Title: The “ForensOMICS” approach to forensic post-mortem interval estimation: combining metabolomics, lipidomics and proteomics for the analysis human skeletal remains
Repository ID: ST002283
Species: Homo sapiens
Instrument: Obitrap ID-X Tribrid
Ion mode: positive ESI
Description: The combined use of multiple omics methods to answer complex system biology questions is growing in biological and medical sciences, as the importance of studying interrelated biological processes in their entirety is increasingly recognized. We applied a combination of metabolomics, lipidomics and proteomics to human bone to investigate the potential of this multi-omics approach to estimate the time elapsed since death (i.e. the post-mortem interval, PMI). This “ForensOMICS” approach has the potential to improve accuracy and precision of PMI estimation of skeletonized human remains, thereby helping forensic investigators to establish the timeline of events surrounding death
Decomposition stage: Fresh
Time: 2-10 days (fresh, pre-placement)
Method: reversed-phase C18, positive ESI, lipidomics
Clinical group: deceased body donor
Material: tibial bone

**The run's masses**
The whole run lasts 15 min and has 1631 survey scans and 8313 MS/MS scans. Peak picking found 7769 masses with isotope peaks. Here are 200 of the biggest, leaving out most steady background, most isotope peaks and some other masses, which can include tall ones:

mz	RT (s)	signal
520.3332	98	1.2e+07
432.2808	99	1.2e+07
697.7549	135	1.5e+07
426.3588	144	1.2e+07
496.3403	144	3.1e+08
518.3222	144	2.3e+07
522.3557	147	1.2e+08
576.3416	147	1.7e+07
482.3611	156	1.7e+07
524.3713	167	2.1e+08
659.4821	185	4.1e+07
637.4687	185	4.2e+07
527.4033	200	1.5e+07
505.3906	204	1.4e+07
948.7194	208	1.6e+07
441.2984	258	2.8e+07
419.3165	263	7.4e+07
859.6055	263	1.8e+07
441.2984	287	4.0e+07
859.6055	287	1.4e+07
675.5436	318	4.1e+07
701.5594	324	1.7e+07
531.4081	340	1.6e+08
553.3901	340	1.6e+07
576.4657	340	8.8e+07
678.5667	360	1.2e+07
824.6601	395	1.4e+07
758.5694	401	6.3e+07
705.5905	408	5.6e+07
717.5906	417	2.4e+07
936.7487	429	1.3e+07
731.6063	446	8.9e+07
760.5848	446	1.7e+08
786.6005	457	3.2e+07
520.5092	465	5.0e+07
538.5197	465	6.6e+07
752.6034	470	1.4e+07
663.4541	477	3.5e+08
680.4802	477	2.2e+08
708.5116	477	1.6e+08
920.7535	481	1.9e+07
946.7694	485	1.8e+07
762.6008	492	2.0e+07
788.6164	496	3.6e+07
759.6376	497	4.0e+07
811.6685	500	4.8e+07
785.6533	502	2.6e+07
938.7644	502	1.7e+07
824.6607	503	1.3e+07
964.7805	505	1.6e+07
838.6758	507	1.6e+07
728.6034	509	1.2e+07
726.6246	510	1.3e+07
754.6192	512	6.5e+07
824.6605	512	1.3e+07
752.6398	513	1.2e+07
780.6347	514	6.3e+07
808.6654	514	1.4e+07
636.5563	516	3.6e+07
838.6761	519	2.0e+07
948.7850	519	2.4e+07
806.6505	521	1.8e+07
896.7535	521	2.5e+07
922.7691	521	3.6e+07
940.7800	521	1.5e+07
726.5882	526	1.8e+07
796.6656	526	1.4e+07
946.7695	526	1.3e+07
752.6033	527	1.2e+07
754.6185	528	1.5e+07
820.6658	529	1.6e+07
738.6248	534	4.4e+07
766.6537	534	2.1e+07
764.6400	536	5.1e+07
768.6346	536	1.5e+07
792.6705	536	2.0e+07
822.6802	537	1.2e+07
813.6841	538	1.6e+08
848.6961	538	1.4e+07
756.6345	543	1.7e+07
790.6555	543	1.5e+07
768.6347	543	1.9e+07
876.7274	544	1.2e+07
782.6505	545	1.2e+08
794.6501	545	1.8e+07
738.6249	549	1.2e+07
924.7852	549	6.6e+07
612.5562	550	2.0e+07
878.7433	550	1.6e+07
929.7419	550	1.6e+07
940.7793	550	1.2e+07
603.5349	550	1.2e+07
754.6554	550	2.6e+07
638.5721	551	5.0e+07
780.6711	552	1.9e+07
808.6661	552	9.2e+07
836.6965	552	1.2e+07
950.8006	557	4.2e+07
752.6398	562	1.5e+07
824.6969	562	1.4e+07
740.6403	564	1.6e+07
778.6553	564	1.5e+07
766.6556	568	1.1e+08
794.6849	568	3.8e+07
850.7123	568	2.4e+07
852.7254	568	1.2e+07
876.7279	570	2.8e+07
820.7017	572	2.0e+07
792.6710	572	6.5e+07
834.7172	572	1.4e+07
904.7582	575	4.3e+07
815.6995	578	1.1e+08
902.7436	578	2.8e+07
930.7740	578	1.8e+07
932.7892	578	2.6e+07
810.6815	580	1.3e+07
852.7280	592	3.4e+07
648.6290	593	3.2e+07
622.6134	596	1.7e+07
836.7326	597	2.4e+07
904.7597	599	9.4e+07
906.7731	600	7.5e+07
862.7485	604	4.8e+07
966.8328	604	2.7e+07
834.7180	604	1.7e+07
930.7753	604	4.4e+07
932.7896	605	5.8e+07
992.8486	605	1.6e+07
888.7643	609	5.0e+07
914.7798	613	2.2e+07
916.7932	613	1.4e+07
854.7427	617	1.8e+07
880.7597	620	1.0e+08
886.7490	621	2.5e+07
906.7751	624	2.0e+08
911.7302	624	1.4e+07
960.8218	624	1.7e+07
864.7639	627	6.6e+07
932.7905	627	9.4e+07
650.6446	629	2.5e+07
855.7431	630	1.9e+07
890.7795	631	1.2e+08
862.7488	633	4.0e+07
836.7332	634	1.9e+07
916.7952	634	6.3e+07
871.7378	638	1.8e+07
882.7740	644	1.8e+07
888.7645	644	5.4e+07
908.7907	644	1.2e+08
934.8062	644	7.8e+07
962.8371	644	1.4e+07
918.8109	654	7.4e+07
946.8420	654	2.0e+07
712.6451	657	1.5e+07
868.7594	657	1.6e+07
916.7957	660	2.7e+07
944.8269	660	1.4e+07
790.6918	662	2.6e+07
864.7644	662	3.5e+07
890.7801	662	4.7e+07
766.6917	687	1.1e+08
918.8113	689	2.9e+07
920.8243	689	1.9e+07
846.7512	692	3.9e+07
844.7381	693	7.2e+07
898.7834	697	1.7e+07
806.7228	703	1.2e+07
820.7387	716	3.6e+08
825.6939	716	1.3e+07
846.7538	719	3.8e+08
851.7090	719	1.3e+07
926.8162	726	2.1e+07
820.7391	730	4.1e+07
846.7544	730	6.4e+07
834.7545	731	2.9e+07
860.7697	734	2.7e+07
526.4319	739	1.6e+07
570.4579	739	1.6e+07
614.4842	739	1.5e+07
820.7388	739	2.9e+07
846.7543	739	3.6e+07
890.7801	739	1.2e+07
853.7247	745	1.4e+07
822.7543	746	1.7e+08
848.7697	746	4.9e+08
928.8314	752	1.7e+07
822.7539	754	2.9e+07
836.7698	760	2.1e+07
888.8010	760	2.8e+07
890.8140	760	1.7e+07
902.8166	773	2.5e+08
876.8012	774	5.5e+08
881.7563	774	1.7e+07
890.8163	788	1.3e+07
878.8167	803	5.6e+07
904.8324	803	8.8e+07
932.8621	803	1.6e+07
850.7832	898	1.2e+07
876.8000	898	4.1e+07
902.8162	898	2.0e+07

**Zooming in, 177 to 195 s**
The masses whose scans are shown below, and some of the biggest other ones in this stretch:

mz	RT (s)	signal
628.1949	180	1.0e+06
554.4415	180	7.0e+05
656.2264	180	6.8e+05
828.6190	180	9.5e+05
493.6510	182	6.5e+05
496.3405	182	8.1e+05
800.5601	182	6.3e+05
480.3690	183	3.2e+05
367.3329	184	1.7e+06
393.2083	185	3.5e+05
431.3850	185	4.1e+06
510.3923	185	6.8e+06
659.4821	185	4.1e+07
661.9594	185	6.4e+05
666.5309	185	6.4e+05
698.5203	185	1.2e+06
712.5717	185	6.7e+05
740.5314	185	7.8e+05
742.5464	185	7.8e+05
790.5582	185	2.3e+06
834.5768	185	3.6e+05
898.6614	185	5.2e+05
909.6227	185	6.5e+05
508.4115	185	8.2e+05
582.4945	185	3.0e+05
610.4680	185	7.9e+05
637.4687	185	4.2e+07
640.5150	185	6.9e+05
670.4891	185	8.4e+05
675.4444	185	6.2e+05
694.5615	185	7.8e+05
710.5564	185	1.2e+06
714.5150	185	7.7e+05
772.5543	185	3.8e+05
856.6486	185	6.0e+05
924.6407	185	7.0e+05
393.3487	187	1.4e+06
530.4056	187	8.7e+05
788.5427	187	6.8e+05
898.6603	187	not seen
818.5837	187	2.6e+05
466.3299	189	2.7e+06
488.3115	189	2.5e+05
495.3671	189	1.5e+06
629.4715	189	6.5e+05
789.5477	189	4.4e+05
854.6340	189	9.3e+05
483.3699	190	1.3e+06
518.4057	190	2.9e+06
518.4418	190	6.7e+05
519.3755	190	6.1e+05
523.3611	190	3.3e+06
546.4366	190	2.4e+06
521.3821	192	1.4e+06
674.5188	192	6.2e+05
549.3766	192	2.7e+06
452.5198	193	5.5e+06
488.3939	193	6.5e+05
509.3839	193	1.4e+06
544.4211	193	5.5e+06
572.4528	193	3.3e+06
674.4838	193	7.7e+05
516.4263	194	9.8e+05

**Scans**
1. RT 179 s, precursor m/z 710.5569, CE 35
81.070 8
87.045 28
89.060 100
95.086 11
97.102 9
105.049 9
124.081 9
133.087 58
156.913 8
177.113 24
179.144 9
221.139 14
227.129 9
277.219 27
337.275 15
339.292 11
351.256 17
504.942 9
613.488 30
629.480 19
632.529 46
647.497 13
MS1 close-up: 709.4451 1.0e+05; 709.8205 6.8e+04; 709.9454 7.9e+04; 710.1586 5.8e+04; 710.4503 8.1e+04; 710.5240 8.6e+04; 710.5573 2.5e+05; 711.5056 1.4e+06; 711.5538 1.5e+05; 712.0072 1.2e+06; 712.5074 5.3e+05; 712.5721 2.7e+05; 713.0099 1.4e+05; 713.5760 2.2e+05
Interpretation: Tentative composition C41H76NO8+. A better scan would help confirm this. Estimated probability 0.70. The spectrum may be mixed.
Fragment ions:
m/z 81.070 C6H9+
m/z 87.045 C4H7O2+
m/z 95.086 C7H11+
m/z 97.102 C7H13+
m/z 337.275 C21H37O3+
m/z 339.292 C24H37N+•
m/z 351.256 C24H33NO+•
m/z 629.480 C39H65O6+

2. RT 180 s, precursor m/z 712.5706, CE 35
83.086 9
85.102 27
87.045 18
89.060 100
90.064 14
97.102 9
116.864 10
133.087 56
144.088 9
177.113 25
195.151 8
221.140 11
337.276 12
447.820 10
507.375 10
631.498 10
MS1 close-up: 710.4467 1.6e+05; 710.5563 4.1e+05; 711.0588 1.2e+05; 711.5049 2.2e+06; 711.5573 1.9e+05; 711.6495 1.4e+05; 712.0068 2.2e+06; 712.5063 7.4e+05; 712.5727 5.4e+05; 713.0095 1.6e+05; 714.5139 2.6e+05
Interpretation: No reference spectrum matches. Formula: undetermined. Low-mass fragments fit 97.102 C7H13+, 89.060 C4H9O2+, 87.045 C4H7O2+, 85.102 C6H13+, 83.086 C6H11+. The spectrum may be mixed.

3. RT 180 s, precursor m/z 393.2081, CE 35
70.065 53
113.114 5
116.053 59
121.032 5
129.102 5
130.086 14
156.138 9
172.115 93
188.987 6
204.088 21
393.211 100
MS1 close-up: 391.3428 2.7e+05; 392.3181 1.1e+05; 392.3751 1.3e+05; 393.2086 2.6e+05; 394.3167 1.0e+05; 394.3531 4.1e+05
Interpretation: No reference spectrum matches. Formula: undetermined. Low-mass fragments fit 156.138 C9H18NO+, 130.086 C6H12NO2+, 129.102 C6H13N2O+, 70.065 C4H8N+.

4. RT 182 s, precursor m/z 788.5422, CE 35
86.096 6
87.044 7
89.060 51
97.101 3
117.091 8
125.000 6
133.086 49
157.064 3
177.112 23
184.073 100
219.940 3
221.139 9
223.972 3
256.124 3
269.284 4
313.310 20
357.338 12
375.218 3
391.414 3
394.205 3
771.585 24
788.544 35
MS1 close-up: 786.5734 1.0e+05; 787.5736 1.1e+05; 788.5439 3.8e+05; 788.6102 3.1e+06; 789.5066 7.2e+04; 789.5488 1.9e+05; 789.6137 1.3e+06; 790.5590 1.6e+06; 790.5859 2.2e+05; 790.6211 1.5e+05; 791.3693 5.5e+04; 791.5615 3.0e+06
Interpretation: Probably PS 36:2, C42H78NO10P, as [M+H]+. A better scan would help confirm this. Estimated probability 0.79. The spectrum may be mixed.
Fragment ions:
m/z 86.096 C5H12N+
m/z 87.044 C4H7O2+
m/z 117.091 C6H13O2+
m/z 125.000 C2H6O4P+
m/z 184.073 C5H15NO4P+
m/z 269.284 C18H37O+
m/z 313.310 C20H41O2+
m/z 357.338 C25H43N+•
m/z 788.544 C42H79NO10P+ (precursor)

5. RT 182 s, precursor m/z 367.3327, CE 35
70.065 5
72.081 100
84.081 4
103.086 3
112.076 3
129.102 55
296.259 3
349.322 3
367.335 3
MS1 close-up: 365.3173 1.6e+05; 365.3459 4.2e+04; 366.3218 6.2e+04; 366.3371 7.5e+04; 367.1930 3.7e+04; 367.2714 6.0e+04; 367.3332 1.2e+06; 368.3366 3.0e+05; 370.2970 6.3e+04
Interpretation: C22H43N2O2+; most likely C22H42N2O2 as [M+H]+. No structure assigned. Estimated probability 0.73.
Possible structures for C22H42N2O2 [M+H]+ (probability):
14% CCCCCCCCCCCCCCCC(=O)NCC(=O)N1CCCC1 (in silico)
86% not listed
Fragment ions:
m/z 70.065 C4H8N+
m/z 72.081 C4H10N+
m/z 129.102 C6H13N2O+
m/z 367.335 C22H43N2O2+ (precursor)

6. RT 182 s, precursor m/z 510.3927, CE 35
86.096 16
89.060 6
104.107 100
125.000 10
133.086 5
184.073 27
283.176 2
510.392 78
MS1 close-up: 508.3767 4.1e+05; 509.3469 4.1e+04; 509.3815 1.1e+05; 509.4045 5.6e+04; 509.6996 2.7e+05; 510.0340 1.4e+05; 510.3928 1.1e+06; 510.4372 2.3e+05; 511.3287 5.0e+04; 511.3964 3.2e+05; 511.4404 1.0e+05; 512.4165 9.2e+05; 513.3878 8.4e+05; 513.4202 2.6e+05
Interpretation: Probably LPC O-18:0, C26H56NO6P, as [M+H]+. Estimated probability 0.76.
Fragment ions:
m/z 86.096 C5H12N+
m/z 104.107 C5H14NO+
m/z 125.000 C2H6O4P+
m/z 184.073 C5H15NO4P+
m/z 510.392 C26H57NO6P+ (precursor)

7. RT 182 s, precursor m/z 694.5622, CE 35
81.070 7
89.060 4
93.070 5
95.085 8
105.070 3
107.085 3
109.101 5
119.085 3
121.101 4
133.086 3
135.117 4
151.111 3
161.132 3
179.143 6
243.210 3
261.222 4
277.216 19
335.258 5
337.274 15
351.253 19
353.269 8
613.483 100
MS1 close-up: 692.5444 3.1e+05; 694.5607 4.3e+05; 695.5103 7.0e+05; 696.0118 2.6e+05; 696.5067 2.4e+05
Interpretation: Tentative composition C41H76NO7+. Estimated probability 0.62.
Fragment ions:
m/z 81.070 C6H9+
m/z 93.070 C7H9+
m/z 95.085 C7H11+
m/z 109.101 C8H13+
m/z 121.101 C9H13+
m/z 179.143 C12H19O+
m/z 261.222 C18H29O+
m/z 277.216 C18H29O2+
m/z 335.258 C21H35O3+
m/z 337.274 C21H37O3+
m/z 351.253 C21H35O4+
m/z 353.269 C21H37O4+
m/z 613.483 C39H65O5+

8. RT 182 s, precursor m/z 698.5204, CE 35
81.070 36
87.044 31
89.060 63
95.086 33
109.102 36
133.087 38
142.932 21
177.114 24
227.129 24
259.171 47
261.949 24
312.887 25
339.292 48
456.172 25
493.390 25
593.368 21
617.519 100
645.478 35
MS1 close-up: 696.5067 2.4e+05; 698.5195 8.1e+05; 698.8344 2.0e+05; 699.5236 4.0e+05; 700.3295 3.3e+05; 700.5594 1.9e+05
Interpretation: Tentative composition C36H74NO11+. What was isolated is the M+2 isotope of that ion. Estimated probability 0.58.

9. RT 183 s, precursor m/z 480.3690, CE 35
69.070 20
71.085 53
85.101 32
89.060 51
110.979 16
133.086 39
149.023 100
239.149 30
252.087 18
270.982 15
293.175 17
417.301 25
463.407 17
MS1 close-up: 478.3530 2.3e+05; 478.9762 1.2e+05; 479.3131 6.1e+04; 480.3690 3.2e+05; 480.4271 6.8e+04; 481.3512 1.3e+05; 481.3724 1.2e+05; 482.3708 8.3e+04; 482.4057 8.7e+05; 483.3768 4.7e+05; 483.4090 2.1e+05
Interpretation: Tentative composition C28H50NO5+. A better scan would help confirm this. Estimated probability 0.73.
Fragment ions:
m/z 69.070 C5H9+
m/z 71.085 C5H11+
m/z 85.101 C6H13+
m/z 149.023 C8H5O3+
m/z 293.175 C17H25O4+
m/z 417.301 C26H41O4+

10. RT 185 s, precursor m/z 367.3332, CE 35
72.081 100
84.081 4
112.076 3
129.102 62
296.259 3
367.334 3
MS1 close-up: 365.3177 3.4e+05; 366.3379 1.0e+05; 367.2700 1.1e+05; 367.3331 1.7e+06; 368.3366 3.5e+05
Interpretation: C22H43N2O2+; most likely C22H42N2O2 as [M+H]+. No structure assigned. Estimated probability 0.73.
Possible structures for C22H42N2O2 [M+H]+ (probability):
14% CCCCCCCCCCCCCCCC(=O)NCC(=O)N1CCCC1 (in silico)
86% not listed
Fragment ions:
m/z 72.081 C4H10N+
m/z 84.081 C5H10N+
m/z 129.102 C6H13N2O+
m/z 367.334 C22H43N2O2+ (precursor)

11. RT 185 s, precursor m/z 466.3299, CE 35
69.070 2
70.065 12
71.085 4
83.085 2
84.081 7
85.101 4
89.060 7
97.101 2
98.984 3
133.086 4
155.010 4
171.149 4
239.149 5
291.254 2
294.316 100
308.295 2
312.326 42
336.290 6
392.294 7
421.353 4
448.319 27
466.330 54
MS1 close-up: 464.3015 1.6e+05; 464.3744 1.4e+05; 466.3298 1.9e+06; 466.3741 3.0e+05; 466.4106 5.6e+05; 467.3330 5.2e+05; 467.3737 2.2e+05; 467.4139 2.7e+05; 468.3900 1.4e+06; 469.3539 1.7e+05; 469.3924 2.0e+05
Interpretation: C23H49NO6P+; most likely C23H48NO6P as [M+H]+. No structure assigned. Estimated probability 0.93. Likely class: Glycerophospholipids.
Fragment ions:
m/z 70.065 C4H8N+
m/z 71.085 C5H11+
m/z 84.081 C5H10N+
m/z 155.010 C3H8O5P+
m/z 294.316 C20H40N+
m/z 312.326 C20H42NO+
m/z 336.290 C21H38NO2+
m/z 448.319 C23H47NO5P+
m/z 466.330 C23H49NO6P+ (precursor)

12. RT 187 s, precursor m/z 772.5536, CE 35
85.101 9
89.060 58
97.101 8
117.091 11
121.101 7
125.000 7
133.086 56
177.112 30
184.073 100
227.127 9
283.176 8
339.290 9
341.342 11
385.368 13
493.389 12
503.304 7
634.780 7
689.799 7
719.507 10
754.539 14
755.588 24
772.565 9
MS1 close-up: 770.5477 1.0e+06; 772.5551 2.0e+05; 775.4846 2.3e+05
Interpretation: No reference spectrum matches. Formula: undetermined. Low-mass fragments fit 121.101 C9H13+, 117.091 C6H13O2+, 97.101 C7H13+, 89.060 C4H9O2+, 85.101 C6H13+.

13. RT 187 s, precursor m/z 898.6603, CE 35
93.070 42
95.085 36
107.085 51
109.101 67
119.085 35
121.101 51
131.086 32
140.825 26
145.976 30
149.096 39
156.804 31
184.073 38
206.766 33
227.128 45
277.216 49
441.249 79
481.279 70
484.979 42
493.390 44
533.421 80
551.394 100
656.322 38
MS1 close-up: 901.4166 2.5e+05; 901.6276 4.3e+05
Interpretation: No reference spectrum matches. Formula: undetermined. Low-mass fragments fit 131.086 C10H11+, 121.101 C9H13+, 119.085 C9H11+, 109.101 C8H13+, 107.085 C8H11+, 95.085 C7H11+, 93.070 C7H9+.

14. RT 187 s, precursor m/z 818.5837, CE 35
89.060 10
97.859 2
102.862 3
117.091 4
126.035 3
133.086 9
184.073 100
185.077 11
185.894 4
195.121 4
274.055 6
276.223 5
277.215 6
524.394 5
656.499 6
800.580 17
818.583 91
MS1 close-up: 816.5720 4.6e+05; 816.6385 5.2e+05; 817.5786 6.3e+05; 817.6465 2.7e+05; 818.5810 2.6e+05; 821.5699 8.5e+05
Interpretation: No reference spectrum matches. Formula: undetermined. Low-mass fragments fit 89.060 C4H9O2+.

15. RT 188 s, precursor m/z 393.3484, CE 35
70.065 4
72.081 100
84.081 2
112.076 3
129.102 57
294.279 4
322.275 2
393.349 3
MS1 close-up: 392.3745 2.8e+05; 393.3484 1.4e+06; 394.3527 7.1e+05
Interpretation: Ion C24H45N2O2+; neutral C24H44N2O2, RDBE 4; structure open.
Fragment ions:
m/z 72.081 C4H10N+
m/z 129.102 C6H13N2O+
m/z 393.349 C24H45N2O2+ (precursor)

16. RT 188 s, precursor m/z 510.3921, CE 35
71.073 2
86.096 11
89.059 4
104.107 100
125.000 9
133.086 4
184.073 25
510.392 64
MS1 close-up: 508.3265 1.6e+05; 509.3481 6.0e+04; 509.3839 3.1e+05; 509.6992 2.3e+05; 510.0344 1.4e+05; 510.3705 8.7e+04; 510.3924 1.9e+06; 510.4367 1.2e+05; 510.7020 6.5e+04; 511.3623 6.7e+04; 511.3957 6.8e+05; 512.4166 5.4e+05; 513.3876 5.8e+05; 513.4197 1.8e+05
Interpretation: Probably LPC O-18:0, C26H56NO6P, as [M+H]+. Estimated probability 0.76.
Fragment ions:
m/z 86.096 C5H12N+
m/z 104.107 C5H14NO+
m/z 125.000 C2H6O4P+
m/z 184.073 C5H15NO4P+
m/z 510.392 C26H57NO6P+ (precursor)

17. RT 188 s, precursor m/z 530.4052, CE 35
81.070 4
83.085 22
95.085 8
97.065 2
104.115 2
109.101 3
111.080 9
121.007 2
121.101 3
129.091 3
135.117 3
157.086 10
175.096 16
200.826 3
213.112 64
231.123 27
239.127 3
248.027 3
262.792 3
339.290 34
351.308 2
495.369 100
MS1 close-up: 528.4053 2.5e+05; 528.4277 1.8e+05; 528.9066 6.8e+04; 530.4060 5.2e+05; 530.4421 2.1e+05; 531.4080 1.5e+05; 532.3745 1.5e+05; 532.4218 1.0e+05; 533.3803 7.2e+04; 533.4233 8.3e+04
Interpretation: Tentative composition C29H56NO7+.
Fragment ions:
m/z 83.085 C6H11+
m/z 95.085 C7H11+
m/z 111.080 C7H11O+
m/z 157.086 C8H13O3+
m/z 175.096 C8H15O4+
m/z 213.112 C11H17O4+
m/z 231.123 C11H19O5+
m/z 339.290 C21H39O3+
m/z 495.369 C29H51O6+

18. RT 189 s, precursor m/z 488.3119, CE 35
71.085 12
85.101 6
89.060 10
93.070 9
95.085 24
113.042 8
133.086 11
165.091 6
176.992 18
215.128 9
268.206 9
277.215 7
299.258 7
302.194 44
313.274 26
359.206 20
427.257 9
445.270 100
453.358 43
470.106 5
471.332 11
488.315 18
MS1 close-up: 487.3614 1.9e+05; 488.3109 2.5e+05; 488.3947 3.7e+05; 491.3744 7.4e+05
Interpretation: Comes out with scan 11, and together they fit one molecule, C23H48NO6P, as [M+H]+ there and [M+Na]+ here. A weak lead: LPE O-18:1, C23H48NO6P, [M+Na]+. A better scan would help confirm this. Estimated probability 0.68. The spectrum may be mixed.
Fragment ions:
m/z 71.085 C5H11+
m/z 85.101 C6H13+
m/z 93.070 C7H9+
m/z 95.085 C7H11+
m/z 165.091 C10H13O2+
m/z 176.992 C3H7NaO5P+
m/z 268.206 C19H26N+
m/z 299.258 C18H35O3+
m/z 313.274 C19H37O3+
m/z 427.257 C21H41NaO5P+
m/z 445.270 C21H43NaO6P+
m/z 488.315 C23H48NNaO6P+ (precursor)

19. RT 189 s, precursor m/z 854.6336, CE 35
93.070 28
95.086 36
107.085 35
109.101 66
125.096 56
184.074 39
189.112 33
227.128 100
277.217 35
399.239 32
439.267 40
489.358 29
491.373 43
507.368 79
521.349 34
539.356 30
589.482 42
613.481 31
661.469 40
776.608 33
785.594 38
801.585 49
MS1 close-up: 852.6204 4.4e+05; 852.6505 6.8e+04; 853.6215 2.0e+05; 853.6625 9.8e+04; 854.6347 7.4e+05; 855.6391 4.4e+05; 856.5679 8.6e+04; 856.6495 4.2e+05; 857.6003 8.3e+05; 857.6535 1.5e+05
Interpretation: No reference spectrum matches. Formula: undetermined. Low-mass fragments fit 125.096 C8H13O+, 109.101 C8H13+, 107.085 C8H11+, 95.086 C7H11+, 93.070 C7H9+.

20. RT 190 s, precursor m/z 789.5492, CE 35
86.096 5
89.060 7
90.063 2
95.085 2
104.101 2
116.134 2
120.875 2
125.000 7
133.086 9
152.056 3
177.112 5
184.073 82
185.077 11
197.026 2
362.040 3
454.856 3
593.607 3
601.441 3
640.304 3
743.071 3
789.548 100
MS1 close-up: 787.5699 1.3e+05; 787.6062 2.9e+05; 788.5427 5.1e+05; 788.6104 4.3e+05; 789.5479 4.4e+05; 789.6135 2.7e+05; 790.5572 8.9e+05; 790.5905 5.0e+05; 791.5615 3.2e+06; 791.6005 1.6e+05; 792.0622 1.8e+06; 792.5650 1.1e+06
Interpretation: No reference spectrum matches. Formula: undetermined. Low-mass fragments fit 89.060 C4H9O2+, 86.096 C5H12N+.

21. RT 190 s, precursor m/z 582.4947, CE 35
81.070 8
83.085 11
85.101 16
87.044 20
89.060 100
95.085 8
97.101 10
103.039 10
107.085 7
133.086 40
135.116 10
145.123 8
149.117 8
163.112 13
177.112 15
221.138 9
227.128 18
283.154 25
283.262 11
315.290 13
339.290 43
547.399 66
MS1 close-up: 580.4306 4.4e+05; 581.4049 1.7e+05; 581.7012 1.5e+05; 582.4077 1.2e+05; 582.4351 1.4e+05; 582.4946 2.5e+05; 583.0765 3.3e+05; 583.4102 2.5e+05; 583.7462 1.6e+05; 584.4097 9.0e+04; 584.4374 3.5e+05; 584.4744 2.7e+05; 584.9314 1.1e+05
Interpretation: C31H68NO8+; most likely C31H64O8 as [M+NH4]+. No structure assigned. A better scan would help confirm this. Estimated probability 0.83. The spectrum may be mixed.
Fragment ions:
m/z 81.070 C6H9+
m/z 83.085 C6H11+
m/z 85.101 C6H13+
m/z 87.044 C4H7O2+
m/z 95.085 C7H11+
m/z 97.101 C7H13+
m/z 103.039 C4H7O3+
m/z 107.085 C8H11+
m/z 135.116 C10H15+
m/z 145.123 C8H17O2+
m/z 149.117 C7H17O3+
m/z 163.112 C11H15O+
m/z 227.128 C12H19O4+
m/z 283.262 C18H35O2+
m/z 315.290 C19H39O3+

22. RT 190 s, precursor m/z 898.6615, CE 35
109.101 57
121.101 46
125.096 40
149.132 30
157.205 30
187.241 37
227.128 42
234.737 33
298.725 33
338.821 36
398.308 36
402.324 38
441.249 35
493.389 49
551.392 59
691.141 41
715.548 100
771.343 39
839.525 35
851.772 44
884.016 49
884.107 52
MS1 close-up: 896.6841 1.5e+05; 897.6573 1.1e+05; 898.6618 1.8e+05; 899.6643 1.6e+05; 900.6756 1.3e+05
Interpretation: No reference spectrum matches. Formula: undetermined. Low-mass fragments fit 149.132 C11H17+, 125.096 C8H13O+, 121.101 C9H13+, 109.101 C8H13+.

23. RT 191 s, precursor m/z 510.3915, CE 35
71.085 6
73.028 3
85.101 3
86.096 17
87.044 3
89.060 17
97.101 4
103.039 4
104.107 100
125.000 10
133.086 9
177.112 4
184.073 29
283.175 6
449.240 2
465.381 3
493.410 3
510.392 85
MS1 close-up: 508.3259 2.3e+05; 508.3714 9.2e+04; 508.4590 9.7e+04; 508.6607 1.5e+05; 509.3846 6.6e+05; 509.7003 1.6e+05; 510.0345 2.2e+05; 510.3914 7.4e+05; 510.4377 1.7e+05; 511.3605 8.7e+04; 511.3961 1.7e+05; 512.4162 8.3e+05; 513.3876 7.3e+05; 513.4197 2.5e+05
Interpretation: C26H57NO6P+; most likely C26H56NO6P as [M+H]+. No structure assigned. Estimated probability 0.92.
Fragment ions:
m/z 71.085 C5H11+
m/z 86.096 C5H12N+
m/z 104.107 C5H14NO+
m/z 125.000 C2H6O4P+
m/z 184.073 C5H15NO4P+
m/z 510.392 C26H57NO6P+ (precursor)

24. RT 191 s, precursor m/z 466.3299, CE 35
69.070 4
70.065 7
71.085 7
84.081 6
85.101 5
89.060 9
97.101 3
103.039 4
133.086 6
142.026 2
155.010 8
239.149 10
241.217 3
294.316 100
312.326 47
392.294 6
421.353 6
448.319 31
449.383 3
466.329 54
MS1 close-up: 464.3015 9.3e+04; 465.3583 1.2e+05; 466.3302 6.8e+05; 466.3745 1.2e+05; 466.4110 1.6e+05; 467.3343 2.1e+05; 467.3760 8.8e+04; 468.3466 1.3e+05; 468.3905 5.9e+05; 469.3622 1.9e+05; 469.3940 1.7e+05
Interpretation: Elutes with scan 18, and together they fit one molecule, C23H48NO6P, as [M+Na]+ there and [M+H]+ here. The ion is then C23H49NO6P+.
Fragment ions:
m/z 70.065 C4H8N+
m/z 71.085 C5H11+
m/z 84.081 C5H10N+
m/z 85.101 C6H13+
m/z 155.010 C3H8O5P+
m/z 294.316 C20H40N+
m/z 312.326 C20H42NO+
m/z 392.294 C20H43NO4P+
m/z 448.319 C23H47NO5P+
m/z 466.329 C23H49NO6P+ (precursor)

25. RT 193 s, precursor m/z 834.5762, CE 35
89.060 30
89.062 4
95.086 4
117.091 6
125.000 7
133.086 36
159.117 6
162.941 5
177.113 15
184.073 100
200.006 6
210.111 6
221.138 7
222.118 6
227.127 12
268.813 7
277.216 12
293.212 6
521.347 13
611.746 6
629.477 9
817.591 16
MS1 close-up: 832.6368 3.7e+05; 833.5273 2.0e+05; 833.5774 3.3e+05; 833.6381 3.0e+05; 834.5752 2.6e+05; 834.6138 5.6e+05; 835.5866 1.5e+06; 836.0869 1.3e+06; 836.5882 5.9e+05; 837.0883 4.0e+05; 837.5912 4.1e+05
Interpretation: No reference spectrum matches. Formula: undetermined. Low-mass fragments fit 159.117 C12H15+, 117.091 C6H13O2+, 89.060 C4H9O2+. The spectrum may be mixed.

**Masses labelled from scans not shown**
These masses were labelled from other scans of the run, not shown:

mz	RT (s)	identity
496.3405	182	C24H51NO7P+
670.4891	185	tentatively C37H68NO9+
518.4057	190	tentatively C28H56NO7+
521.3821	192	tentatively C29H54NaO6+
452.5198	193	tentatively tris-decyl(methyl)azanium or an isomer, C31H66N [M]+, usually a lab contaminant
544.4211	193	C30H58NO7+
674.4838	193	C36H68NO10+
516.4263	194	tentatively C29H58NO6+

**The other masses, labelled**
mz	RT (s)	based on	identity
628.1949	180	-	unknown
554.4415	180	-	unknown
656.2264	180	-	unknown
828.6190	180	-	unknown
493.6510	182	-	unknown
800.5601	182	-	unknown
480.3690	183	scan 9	tentatively C28H50NO5+
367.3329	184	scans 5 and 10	probably C22H42N2O2 [M+H]+
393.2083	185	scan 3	unknown
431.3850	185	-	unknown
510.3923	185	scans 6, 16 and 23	likely LPC O-18:0, C26H56NO6P [M+H]+
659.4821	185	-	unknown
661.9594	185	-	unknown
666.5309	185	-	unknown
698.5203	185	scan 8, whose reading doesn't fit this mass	unknown
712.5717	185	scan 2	unknown
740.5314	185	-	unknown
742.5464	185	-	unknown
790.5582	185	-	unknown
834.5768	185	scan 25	unknown
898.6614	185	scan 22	unknown
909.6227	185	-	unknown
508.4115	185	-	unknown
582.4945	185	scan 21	probably C31H64O8 [M+NH4]+ (the spectrum may be mixed)
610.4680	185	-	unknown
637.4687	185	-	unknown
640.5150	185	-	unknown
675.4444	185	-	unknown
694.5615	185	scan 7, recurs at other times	tentatively C41H76NO7+ (perhaps background, or a peak's tail)
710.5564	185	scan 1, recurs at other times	tentatively C41H76NO8+ (the spectrum may be mixed) (perhaps background, or a peak's tail)
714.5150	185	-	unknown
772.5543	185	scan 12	unknown
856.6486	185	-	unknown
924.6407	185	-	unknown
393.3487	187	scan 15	C24H45N2O2+
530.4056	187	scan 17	tentatively C29H56NO7+
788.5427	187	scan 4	likely PS 36:2, C42H78NO10P [M+H]+ (the spectrum may be mixed)
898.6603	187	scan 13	unknown
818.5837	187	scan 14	unknown
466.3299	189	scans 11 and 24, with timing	probably [M+H]+ of the molecule that gives 488.3115 (tentatively LPE O-18:1)
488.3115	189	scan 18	tentatively LPE O-18:1, C23H48NO6P [M+Na]+ (the spectrum may be mixed)
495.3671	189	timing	probably an in-source fragment of the molecule that gives 530.4056 (tentatively C29H56NO7+)
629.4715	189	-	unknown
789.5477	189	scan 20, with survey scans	probably an isotope peak of 788.5427
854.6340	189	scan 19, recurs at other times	unknown (perhaps background, or a peak's tail)
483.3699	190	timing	probably [M+H-H2O]+ of the molecule that gives 518.4057 (tentatively C28H52O7)
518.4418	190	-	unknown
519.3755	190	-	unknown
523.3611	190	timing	probably [M+Na]+ of the molecule that gives 518.4057 (tentatively C28H52O7)
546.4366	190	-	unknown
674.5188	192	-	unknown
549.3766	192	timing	probably [M+Na]+ of the molecule that gives 544.4211 (C30H54O7)
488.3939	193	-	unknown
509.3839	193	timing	probably [M+H-H2O]+ of the molecule that gives 544.4211 (C30H54O7)
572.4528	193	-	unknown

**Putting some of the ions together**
- At 189 s, 2 masses probably come from one molecule, tentatively LPE O-18:1 (C23H48NO6P): 488.3115 [M+Na]+ and 466.3299 [M+H]+.
- At 190 s, 3 masses probably come from one molecule, C28H52O7: 518.4057 [M+NH4]+, 523.3611 [M+Na]+ and 483.3699 [M+H-H2O]+.
- At 193 s, 3 masses probably come from one molecule, C30H54O7: 544.4211 [M+NH4]+, 549.3766 [M+Na]+ and 509.3839 [M+H-H2O]+.